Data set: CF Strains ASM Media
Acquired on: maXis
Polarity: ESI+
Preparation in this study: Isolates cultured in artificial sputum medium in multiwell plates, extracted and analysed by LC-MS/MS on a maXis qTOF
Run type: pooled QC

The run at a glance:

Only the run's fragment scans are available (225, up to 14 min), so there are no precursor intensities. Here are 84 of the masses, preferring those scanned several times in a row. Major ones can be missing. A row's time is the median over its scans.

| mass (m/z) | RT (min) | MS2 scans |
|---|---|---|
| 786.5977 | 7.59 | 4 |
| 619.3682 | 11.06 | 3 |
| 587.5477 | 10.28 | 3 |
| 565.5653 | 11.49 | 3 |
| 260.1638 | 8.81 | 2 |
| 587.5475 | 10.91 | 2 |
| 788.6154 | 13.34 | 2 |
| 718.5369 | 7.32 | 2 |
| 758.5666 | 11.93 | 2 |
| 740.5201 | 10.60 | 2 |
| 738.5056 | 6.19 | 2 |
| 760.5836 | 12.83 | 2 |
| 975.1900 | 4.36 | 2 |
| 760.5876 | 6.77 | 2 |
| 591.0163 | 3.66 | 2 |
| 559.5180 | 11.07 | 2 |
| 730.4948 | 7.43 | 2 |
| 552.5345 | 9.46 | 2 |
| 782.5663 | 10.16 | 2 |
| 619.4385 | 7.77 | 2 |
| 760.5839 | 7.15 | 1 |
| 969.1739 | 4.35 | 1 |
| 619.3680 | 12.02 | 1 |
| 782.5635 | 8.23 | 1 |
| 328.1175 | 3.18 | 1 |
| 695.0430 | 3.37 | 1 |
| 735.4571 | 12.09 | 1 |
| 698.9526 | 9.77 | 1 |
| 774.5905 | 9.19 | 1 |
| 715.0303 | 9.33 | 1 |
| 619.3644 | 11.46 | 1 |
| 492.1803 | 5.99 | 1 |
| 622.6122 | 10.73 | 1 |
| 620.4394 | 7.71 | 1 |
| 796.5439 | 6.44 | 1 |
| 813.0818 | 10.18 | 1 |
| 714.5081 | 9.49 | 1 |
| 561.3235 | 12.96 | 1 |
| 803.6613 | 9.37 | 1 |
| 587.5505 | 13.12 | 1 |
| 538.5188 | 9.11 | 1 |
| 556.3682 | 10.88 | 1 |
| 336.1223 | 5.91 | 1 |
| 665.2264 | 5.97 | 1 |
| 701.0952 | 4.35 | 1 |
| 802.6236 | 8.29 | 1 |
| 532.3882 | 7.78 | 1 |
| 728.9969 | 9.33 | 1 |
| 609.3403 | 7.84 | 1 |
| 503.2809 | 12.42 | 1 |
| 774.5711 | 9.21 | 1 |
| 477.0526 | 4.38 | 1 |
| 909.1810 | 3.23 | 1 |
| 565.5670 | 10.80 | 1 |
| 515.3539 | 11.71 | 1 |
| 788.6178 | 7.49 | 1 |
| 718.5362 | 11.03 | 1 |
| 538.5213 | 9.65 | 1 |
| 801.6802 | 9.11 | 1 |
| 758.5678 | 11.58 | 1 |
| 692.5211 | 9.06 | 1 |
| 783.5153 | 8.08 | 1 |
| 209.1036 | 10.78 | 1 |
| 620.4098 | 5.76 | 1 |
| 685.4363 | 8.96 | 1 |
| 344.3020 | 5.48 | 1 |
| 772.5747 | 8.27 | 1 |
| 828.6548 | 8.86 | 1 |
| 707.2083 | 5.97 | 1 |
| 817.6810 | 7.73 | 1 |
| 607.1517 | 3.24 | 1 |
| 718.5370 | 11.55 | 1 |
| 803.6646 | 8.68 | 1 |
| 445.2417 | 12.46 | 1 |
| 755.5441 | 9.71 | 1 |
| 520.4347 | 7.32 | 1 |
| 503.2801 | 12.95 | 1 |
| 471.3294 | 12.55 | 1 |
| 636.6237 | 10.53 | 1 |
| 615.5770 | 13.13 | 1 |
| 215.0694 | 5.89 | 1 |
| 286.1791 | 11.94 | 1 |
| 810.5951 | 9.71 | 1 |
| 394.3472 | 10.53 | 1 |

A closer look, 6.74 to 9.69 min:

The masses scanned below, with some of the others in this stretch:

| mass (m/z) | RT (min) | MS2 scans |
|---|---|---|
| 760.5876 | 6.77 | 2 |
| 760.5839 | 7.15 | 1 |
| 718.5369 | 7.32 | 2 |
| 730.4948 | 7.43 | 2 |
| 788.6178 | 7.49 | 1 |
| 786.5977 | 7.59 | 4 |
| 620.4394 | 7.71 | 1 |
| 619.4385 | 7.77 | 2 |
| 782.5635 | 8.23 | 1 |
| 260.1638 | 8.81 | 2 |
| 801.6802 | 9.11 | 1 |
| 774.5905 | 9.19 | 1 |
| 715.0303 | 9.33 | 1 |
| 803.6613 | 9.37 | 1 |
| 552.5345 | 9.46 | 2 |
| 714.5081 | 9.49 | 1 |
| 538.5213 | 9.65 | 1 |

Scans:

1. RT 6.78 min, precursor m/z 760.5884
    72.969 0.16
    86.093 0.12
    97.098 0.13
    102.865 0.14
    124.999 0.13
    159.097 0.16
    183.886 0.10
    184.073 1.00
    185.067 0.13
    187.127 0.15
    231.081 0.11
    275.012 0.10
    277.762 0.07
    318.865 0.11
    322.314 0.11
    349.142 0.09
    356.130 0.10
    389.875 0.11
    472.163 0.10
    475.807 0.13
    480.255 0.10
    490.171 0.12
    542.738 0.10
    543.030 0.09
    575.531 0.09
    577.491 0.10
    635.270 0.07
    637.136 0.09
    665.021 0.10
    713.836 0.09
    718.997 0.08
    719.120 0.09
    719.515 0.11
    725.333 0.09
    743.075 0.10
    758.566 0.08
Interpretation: phosphatidylcholine; PC 34:1; C42H82NO8P; [M+H]+. Only the total of carbons and double bonds is known.
Annotated peaks:
- 124.999 C2H6O4P+
- 231.081 C17H11O+

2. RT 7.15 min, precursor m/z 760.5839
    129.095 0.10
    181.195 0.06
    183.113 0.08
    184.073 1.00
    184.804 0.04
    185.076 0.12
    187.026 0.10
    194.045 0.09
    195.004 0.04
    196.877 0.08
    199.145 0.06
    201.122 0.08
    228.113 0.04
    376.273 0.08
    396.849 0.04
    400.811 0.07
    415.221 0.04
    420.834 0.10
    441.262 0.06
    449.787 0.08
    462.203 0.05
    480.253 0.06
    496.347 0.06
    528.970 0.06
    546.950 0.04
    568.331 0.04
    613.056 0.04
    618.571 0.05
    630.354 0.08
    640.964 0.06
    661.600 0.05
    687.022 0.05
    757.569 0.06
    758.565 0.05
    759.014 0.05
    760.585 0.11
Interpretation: [M+H]+ of PC 34:1, C42H82NO8P (rule-based lipid annotation). Sum composition; the individual chains are not resolved.
Annotated peaks:
- 181.195 C13H25+
- 183.113 C7H20O3P+
- 194.045 C9H8NO4+
- 441.262 C20H42O8P+
- 760.585 C42H83NO8P+ (precursor)

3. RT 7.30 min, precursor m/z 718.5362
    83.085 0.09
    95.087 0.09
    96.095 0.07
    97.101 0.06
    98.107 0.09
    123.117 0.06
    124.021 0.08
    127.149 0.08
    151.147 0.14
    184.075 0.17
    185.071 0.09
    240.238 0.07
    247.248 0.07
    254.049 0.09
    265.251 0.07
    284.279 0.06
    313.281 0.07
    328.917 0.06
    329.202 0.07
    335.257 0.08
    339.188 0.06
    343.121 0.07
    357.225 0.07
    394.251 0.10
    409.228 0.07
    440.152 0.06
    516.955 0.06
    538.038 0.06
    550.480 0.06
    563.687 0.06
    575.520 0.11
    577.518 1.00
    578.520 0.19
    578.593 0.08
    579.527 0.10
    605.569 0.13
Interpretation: The ion is C39H77NO8P+. Estimated probability 0.98.
Annotated peaks:
- 83.085 C6H11+
- 95.087 C7H11+
- 97.101 C7H13+
- 123.117 C9H15+
- 127.149 C9H19+
- 151.147 C11H19+
- 265.251 C18H33O+
- 335.257 C21H35O3+
- 550.480 C34H64NO4+
- 577.518 C37H69O4+

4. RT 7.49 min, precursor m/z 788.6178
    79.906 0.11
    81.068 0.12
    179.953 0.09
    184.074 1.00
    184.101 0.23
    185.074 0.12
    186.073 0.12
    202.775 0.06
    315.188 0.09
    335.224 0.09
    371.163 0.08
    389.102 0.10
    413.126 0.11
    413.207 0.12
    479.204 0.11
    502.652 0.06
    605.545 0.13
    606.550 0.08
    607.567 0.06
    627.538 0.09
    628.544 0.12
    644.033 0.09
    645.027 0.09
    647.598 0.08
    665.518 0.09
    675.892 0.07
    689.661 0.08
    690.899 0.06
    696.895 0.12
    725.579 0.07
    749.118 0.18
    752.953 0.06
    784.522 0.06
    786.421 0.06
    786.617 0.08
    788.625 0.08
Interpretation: The ion is C44H87NO8P+. Estimated probability 0.93. Class: Glycerophospholipids.
Annotated peaks:
- 413.207 C21H34O6P+
- 607.567 C39H75O4+
- 627.538 C41H71O4+
- 628.544 C37H75NO4P+
- 647.598 C42H79O4+
- 788.625 C44H87NO8P+ (precursor)

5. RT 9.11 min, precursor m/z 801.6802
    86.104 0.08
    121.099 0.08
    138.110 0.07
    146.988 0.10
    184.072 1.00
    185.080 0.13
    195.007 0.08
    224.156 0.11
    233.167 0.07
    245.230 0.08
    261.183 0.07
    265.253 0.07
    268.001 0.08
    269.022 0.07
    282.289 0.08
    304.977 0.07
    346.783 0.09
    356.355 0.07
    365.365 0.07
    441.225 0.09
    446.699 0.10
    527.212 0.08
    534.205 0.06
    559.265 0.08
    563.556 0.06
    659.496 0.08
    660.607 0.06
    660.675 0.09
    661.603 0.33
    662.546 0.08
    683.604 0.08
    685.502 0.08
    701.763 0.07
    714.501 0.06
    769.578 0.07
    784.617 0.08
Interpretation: [M+H]+ of SM 41:1;O2, C46H93N2O6P (rule-based lipid annotation).
Annotated peaks:
- 261.183 C17H25O2+
- 265.253 C18H33O+
- 356.355 C22H46NO2+
- 660.607 C39H83NO4P+
- 662.546 C37H77NO6P+

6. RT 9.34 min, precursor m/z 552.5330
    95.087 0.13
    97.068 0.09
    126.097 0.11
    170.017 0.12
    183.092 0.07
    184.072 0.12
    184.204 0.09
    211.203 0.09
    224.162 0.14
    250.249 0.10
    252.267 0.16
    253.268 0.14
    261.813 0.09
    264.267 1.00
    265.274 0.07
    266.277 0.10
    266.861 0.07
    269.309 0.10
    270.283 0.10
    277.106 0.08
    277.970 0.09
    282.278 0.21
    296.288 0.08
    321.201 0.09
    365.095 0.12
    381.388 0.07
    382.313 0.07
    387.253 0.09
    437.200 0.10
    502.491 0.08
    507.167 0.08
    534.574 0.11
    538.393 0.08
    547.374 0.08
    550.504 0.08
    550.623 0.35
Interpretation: Fragments are those of a ceramide. Mass fits Cer 18:1;O2/17:0, C35H69NO3, as [M+H]+.
Annotated peaks:
- 95.087 C7H11+
- 252.267 C17H34N+
- 264.267 C18H34N+
- 282.278 C18H36NO+

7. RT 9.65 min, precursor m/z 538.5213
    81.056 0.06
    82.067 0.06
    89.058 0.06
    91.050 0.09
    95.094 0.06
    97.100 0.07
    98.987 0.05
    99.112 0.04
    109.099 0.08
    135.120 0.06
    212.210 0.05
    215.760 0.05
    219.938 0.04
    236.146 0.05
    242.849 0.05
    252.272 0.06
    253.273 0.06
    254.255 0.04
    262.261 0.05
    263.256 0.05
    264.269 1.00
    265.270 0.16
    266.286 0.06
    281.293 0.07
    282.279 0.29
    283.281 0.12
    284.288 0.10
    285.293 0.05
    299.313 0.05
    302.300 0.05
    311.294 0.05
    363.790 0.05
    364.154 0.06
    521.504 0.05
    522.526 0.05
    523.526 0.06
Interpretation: [M+H]+ of Cer 18:1;O2/16:0, C34H67NO3 (rule-based lipid annotation).
Annotated peaks:
- 264.269 C18H34N+
- 266.286 C18H36N+
- 282.279 C18H36NO+
- 311.294 C20H39O2+

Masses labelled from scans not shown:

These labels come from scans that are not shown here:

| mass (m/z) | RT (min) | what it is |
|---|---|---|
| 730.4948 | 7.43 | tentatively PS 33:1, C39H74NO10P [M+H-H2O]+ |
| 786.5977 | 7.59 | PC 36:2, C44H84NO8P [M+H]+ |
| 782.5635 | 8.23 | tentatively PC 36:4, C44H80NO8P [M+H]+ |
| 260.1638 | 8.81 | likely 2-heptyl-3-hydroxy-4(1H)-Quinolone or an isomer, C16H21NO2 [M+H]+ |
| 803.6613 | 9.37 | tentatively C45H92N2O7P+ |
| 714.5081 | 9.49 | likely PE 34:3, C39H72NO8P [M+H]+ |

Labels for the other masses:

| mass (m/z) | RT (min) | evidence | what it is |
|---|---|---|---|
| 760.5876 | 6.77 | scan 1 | PC 34:1, C42H82NO8P [M+H]+ |
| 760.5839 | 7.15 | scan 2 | PC 34:1, C42H82NO8P [M+H]+ |
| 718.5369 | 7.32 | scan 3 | C39H77NO8P+ |
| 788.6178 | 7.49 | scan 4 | C44H87NO8P+ |
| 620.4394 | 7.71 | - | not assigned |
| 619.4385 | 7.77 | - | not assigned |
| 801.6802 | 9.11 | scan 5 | SM 41:1;O2, C46H93N2O6P [M+H]+ |
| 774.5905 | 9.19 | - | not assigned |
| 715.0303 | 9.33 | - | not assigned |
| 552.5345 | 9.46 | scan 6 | Cer 18:1;O2/17:0, C35H69NO3 [M+H]+ |
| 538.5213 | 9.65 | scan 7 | Cer 18:1;O2/16:0, C34H67NO3 [M+H]+ |